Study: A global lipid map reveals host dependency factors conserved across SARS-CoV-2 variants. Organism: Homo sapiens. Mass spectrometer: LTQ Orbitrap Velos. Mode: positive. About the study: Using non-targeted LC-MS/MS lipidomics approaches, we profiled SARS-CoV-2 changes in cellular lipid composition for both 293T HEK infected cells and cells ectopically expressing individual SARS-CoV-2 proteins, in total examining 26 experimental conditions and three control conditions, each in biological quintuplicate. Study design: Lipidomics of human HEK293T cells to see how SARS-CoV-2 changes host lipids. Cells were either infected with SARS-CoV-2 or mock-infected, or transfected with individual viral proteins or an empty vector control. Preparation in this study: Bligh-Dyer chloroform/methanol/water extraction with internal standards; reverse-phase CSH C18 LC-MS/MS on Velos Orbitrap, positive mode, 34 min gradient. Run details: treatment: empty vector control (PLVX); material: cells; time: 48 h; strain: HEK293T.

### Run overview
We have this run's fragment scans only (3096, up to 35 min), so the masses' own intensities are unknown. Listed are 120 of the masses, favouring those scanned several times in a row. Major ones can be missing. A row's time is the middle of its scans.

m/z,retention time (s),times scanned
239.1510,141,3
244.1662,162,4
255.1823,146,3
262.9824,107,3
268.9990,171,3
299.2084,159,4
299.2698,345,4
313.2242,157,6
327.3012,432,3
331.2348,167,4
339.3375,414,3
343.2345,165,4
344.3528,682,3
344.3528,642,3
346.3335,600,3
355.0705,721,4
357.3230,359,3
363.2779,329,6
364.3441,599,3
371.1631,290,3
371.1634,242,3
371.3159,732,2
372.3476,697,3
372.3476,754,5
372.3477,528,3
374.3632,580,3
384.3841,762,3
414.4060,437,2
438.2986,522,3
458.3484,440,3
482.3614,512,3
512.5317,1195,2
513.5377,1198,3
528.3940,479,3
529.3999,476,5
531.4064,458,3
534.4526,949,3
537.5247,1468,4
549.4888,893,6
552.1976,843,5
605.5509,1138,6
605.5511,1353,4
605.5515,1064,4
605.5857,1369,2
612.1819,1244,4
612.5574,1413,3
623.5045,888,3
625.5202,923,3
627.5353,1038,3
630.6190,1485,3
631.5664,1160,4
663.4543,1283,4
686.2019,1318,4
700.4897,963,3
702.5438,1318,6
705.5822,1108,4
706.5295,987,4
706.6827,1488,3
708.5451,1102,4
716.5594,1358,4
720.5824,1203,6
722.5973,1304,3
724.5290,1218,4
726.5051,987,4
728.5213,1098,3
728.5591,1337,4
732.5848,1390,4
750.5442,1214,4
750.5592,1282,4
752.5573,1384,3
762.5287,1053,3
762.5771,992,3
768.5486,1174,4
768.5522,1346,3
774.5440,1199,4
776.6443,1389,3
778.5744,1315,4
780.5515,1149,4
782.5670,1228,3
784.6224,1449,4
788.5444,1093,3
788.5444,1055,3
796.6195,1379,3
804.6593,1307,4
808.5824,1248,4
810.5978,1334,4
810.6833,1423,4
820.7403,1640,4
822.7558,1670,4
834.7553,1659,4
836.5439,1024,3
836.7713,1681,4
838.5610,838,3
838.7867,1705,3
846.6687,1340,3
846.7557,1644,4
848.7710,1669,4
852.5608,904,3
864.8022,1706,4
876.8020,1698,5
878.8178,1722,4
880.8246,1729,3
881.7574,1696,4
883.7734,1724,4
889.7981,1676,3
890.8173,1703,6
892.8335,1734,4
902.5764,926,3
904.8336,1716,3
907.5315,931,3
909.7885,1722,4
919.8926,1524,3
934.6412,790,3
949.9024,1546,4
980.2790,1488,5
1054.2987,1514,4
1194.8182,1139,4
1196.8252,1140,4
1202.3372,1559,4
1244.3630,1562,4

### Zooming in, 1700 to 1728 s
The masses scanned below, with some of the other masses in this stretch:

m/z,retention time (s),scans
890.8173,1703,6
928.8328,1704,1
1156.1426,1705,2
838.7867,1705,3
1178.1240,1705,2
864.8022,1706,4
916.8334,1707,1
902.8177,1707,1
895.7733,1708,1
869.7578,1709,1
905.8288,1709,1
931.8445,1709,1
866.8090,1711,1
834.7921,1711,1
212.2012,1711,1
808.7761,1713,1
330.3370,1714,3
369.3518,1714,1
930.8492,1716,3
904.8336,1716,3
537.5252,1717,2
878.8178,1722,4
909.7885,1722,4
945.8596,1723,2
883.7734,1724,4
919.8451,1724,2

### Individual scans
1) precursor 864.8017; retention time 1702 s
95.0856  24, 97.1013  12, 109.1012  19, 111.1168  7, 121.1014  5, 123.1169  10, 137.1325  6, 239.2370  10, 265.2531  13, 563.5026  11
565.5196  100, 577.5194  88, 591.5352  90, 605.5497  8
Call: Level 3: TG 51:1 | C54H102O6 | [M+NH4]+.
Assigned peaks: 95.0856 C7H11+; 97.1013 C7H13+; 109.1012 C8H13+; 111.1168 C8H15+; 121.1014 C9H13+; 123.1169 C9H15+; 137.1325 C10H17+; 239.2370 C16H31O+; 265.2531 C18H33O+; 563.5026 C36H67O4+; 565.5196 C36H69O4+; 577.5194 C37H69O4+; 591.5352 C38H71O4+; 605.5497 C39H73O4+

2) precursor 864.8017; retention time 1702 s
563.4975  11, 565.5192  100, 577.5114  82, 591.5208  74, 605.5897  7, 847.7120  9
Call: Ion formula C54H106NO6+; adduct and structure open. Confidence 0.97. Likely class: Glycerolipids. This scan alone may not settle the call.
Assigned peaks: 565.5192 C36H69O4+; 591.5208 C37H69NO4+•; 605.5897 C40H77O3+

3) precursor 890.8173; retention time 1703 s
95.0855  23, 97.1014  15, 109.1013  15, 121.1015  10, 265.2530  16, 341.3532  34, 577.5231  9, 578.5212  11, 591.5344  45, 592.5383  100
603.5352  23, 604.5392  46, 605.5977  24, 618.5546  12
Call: triacylglycerol; TG 53:2; C56H104O6; [M+NH4]+.
Assigned peaks: 95.0855 C7H11+; 97.1014 C7H13+; 109.1013 C8H13+; 121.1015 C9H13+; 265.2530 C18H33O+; 591.5344 C38H71O4+; 603.5352 C39H71O4+

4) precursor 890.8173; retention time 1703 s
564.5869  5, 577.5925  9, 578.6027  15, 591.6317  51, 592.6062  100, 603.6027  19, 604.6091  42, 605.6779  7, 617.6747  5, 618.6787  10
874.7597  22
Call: Ion formula probably C56H108NO6+.

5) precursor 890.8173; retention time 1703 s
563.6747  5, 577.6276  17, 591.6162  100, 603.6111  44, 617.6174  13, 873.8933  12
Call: Ion formula C56H108NO6+; adduct and structure open. This scan alone may not settle the call.

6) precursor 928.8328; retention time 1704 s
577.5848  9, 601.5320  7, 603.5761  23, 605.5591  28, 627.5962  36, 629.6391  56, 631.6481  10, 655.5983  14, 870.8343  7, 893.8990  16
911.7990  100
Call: Ion formula C59H110NO6+; adduct and structure open.

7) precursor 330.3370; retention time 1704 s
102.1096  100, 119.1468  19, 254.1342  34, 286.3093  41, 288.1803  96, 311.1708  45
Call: Ion formula C20H44NO2+; adduct and structure open. Some main peaks are unassigned, so the spectrum may be mixed.

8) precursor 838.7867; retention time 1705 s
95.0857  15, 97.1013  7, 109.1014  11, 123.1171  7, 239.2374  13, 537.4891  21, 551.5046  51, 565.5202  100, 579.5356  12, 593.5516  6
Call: Lipid: TG 49:0 (C52H100O6, [M+NH4]+). Only the total of carbons and double bonds is known.
Assigned peaks: 95.0857 C7H11+; 97.1013 C7H13+; 109.1014 C8H13+; 123.1171 C9H15+; 239.2374 C16H31O+; 537.4891 C34H65O4+; 551.5046 C35H67O4+; 565.5202 C36H69O4+; 579.5356 C37H71O4+; 593.5516 C38H73O4+

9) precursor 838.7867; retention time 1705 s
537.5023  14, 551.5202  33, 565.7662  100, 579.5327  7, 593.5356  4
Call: Ion formula probably C52H104NO6+.

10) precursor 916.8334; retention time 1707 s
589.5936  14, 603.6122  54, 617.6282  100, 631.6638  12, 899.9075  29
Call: Ion formula probably C58H110NO6+.

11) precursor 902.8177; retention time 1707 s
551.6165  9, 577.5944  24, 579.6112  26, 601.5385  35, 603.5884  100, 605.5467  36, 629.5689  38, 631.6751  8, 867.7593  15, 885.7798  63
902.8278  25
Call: Ion formula C57H108NO6+; adduct and structure open.

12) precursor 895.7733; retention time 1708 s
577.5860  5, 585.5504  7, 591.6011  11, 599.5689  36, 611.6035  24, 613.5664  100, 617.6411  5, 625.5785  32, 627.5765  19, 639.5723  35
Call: Ion formula C56H104NaO6+; adduct and structure open. This scan alone may not settle the call.

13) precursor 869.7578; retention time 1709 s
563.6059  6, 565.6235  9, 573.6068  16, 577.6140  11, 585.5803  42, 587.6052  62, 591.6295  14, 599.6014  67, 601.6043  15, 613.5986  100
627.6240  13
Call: Elutes with scan 1, and together they fit one molecule, C54H102O6, as [M+NH4]+ there and [M+Na]+ here. Without that clue: Ion formula probably C56H101O6+. This scan alone may not settle the call.

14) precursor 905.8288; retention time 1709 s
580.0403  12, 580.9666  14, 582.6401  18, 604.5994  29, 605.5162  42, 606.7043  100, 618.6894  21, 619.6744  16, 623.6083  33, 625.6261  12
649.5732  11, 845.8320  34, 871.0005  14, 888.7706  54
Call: Ion formula probably C56H109N2O6+. This ion alone may not settle the call.

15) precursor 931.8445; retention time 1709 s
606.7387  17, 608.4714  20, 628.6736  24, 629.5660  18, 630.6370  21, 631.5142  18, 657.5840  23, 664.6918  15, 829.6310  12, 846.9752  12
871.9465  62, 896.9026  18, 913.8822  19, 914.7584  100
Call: Ion formula probably C58H111N2O6+. This ion alone may not settle the call.

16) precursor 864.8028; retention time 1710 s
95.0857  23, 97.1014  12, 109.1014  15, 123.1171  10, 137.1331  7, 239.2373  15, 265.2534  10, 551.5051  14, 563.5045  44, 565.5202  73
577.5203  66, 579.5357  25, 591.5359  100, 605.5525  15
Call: triacylglycerol; TG 51:1; C54H102O6; [M+NH4]+.
Assigned peaks: 95.0857 C7H11+; 97.1014 C7H13+; 109.1014 C8H13+; 123.1171 C9H15+; 137.1331 C10H17+; 239.2373 C16H31O+; 265.2534 C18H33O+; 551.5051 C35H67O4+; 563.5045 C36H67O4+; 565.5202 C36H69O4+; 577.5203 C37H69O4+; 579.5357 C37H71O4+; 591.5359 C38H71O4+; 605.5525 C39H73O4+

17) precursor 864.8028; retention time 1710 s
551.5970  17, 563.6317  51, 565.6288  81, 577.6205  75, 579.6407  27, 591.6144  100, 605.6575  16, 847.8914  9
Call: Ion formula C54H106NO6+; adduct and structure open. This scan alone may not settle the call.

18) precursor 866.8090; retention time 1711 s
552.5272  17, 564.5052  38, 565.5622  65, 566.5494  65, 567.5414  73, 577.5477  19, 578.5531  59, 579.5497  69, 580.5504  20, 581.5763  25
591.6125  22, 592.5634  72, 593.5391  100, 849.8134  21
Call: Ion formula probably C54H106NO6+. The selected precursor is its M+2 isotope peak.

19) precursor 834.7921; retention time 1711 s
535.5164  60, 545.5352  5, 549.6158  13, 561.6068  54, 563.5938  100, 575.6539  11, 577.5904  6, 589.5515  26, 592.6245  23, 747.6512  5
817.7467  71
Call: Ion formula probably C53H104NO5+.

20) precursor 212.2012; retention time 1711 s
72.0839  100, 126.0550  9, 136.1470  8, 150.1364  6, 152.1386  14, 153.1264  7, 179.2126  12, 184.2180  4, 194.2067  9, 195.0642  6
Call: Ion formula probably C13H26NO+. This scan alone may not settle the call. Some main peaks are unassigned, so the spectrum may be mixed.

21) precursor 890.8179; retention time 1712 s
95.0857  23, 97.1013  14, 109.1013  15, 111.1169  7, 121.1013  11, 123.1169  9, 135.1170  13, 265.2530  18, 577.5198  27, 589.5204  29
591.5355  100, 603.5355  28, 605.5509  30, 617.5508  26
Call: Level 3: TG 53:2 | C56H104O6 | [M+NH4]+. Sum composition; the individual chains are not resolved.
Assigned peaks: 95.0857 C7H11+; 97.1013 C7H13+; 109.1013 C8H13+; 111.1169 C8H15+; 121.1013 C9H13+; 123.1169 C9H15+; 135.1170 C10H15+; 265.2530 C18H33O+; 577.5198 C37H69O4+; 589.5204 C38H69O4+; 591.5355 C38H71O4+; 603.5355 C39H71O4+; 605.5509 C39H73O4+; 617.5508 C40H73O4+

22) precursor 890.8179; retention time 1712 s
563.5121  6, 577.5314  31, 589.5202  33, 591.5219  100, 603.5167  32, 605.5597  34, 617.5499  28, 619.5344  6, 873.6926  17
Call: Ion formula C56H108NO6+; adduct and structure open. Confidence 0.99. Likely class: Glycerolipids.
Assigned peaks: 589.5202 C38H69O4+; 591.5219 C37H69NO4+•; 617.5499 C40H73O4+

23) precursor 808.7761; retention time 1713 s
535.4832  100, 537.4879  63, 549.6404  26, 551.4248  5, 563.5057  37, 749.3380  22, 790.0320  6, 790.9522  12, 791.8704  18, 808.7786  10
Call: Ion formula probably C51H102NO5+. Some main peaks are unassigned, so the spectrum may be mixed.

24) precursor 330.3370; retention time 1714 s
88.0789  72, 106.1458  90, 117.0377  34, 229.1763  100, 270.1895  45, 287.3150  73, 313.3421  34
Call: Ion formula probably C20H44NO2+. Some main peaks are unassigned, so the spectrum may be mixed.

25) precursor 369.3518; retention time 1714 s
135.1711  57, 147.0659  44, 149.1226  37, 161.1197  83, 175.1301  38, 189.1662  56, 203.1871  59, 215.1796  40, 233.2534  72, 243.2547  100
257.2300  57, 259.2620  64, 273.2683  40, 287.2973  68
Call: Ion formula probably C27H45+. This scan alone may not settle the call. Some main peaks are unassigned, so the spectrum may be mixed.

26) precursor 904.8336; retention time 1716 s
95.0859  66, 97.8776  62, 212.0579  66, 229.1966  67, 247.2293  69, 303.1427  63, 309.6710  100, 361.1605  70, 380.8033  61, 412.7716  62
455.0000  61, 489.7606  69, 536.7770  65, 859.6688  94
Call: Ion formula probably C57H110NO6+.

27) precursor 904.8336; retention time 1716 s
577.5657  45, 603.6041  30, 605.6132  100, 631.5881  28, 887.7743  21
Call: Ion formula probably C57H110NO6+. Confidence 0.86.
Assigned peaks: 631.5881 C38H79O6+

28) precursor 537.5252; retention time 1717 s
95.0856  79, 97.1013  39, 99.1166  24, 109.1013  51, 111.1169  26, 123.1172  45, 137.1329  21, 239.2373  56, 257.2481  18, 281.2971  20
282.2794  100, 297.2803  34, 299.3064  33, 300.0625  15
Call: Fragments with one fitting formula: 137.1329 C10H17+, 123.1172 C9H15+, 111.1169 C8H15+, 109.1013 C8H13+, 99.1166 C7H15+, 97.1013 C7H13+, 95.0856 C7H11+.

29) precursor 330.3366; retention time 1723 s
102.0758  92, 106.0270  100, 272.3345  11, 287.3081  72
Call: Ion formula C20H44NO2+; adduct and structure open. Some main peaks are unassigned, so the spectrum may be mixed.

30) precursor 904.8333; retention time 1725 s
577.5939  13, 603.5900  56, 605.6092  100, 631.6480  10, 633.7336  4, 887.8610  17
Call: Ion formula probably C57H110NO6+. Confidence 0.61.
Assigned peaks: 577.5939 C39H77O2+

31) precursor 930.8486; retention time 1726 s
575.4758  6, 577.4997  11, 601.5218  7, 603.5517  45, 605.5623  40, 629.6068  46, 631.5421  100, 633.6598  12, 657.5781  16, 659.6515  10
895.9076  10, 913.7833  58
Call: Ion formula C59H112NO6+; adduct and structure open. Some main peaks are unassigned, so the spectrum may be mixed.

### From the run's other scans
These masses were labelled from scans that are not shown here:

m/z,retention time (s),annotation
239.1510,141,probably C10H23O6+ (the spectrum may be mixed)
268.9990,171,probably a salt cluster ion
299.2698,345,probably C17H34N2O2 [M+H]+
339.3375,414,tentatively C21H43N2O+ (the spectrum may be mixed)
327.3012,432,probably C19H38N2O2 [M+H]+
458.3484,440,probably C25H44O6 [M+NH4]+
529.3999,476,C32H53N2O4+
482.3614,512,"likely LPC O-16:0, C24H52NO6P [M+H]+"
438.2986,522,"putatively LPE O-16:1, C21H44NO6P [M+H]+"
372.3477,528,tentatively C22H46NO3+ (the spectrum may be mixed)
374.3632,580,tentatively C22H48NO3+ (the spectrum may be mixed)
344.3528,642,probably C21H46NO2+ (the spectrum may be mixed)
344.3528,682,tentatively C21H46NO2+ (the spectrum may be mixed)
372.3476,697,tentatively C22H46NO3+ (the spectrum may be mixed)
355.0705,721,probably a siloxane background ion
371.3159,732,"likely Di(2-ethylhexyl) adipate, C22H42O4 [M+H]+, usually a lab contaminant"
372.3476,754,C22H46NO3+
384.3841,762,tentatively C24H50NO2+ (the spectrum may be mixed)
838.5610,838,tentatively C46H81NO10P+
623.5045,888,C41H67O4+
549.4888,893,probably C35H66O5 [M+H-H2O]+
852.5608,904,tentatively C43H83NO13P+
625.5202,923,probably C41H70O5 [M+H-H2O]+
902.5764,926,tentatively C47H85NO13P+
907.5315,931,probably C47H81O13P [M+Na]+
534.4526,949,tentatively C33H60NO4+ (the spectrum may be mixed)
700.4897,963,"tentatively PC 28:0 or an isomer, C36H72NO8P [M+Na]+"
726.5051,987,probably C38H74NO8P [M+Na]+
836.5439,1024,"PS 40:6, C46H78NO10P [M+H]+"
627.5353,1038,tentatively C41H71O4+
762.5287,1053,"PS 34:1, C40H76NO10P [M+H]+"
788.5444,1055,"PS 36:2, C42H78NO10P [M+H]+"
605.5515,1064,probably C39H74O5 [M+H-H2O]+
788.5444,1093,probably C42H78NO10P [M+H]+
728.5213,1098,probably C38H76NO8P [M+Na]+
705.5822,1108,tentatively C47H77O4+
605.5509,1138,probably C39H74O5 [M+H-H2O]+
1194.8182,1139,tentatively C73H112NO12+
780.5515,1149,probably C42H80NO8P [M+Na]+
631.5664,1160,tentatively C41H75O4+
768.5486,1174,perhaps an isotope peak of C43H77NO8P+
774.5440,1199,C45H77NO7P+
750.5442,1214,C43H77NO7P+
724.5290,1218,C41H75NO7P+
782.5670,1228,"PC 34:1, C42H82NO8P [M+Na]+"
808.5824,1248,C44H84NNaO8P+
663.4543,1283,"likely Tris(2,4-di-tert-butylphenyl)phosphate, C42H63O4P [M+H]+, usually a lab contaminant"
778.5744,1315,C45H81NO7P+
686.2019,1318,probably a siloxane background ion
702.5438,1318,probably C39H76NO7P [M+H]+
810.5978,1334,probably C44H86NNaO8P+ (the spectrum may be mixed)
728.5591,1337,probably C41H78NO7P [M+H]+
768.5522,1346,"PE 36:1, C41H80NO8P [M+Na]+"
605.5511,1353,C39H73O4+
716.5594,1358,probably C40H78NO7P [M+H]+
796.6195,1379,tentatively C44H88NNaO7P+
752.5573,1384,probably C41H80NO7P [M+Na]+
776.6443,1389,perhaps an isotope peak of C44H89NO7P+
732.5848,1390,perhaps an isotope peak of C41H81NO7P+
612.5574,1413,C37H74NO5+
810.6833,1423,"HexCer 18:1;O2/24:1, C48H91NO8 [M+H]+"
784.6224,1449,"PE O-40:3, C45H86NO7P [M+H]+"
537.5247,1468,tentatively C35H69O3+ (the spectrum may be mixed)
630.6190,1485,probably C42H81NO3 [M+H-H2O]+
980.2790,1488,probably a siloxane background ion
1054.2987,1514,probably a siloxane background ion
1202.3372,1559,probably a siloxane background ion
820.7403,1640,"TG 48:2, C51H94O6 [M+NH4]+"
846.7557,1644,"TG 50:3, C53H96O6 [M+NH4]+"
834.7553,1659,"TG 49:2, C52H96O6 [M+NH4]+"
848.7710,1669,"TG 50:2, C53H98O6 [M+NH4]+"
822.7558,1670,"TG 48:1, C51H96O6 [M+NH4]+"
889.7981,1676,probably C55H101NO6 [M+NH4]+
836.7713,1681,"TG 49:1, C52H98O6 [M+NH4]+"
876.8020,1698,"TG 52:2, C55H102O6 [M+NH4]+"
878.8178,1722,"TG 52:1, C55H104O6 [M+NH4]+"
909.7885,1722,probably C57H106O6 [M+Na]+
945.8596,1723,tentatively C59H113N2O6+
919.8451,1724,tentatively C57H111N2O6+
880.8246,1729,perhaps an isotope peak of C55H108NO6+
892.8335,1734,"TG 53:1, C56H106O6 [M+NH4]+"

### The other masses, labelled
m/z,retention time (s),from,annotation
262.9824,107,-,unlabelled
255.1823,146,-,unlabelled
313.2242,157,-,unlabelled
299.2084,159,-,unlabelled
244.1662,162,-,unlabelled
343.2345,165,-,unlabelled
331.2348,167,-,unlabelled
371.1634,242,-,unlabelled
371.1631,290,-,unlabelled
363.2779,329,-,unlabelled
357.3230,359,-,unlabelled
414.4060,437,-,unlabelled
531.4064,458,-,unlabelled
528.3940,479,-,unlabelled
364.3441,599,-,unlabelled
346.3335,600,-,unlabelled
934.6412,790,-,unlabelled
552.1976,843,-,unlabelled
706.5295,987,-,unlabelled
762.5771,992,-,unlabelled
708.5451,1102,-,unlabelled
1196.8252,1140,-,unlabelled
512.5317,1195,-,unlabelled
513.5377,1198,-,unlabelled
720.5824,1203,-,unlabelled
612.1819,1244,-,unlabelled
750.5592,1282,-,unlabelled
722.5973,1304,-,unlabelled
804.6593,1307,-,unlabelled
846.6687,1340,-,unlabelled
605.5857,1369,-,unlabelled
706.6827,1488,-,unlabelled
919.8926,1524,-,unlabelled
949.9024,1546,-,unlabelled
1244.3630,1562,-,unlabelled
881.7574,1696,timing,probably [M+Na]+ of the molecule that gives 876.8020 (TG 52:2)
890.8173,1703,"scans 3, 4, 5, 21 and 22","TG 53:2, C56H104O6 [M+NH4]+"
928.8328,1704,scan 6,probably C59H110NO6+
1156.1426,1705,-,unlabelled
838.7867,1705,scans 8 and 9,"TG 49:0, C52H100O6 [M+NH4]+"
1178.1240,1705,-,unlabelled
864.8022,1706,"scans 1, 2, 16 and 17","TG 51:1, C54H102O6 [M+NH4]+"
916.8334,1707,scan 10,tentatively C58H110NO6+
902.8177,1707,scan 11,probably C57H108NO6+
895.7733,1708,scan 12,probably C56H104NaO6+
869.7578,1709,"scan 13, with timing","tentatively C56H101O6+, though it may just be [M+Na]+ of the molecule that gives 864.8022 (TG 51:1)"
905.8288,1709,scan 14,tentatively C56H109N2O6+
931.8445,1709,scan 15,tentatively C58H111N2O6+
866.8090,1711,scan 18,perhaps an isotope peak of C54H106NO6+
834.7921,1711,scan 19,tentatively C53H104NO5+
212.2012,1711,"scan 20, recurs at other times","tentatively C13H26NO+ (the spectrum may be mixed) (perhaps background, or a peak's tail)"
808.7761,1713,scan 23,tentatively C51H102NO5+ (the spectrum may be mixed)
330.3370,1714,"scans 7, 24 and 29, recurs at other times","probably C20H44NO2+ (the spectrum may be mixed) (perhaps background, or a peak's tail)"
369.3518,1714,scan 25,tentatively C27H45+ (the spectrum may be mixed)
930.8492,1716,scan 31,probably C59H112NO6+ (the spectrum may be mixed)
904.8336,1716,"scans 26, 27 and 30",tentatively C57H110NO6+
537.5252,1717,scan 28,unlabelled
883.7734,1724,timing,probably [M+Na]+ of the molecule that gives 878.8178 (TG 52:1)

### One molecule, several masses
- At 1698 s, 2 masses probably come from one molecule, TG 52:2 (C55H102O6): 876.8020 [M+NH4]+ and 881.7574 [M+Na]+.
- At 1722 s, 2 masses probably come from one molecule, TG 52:1 (C55H104O6): 878.8178 [M+NH4]+ and 883.7734 [M+Na]+.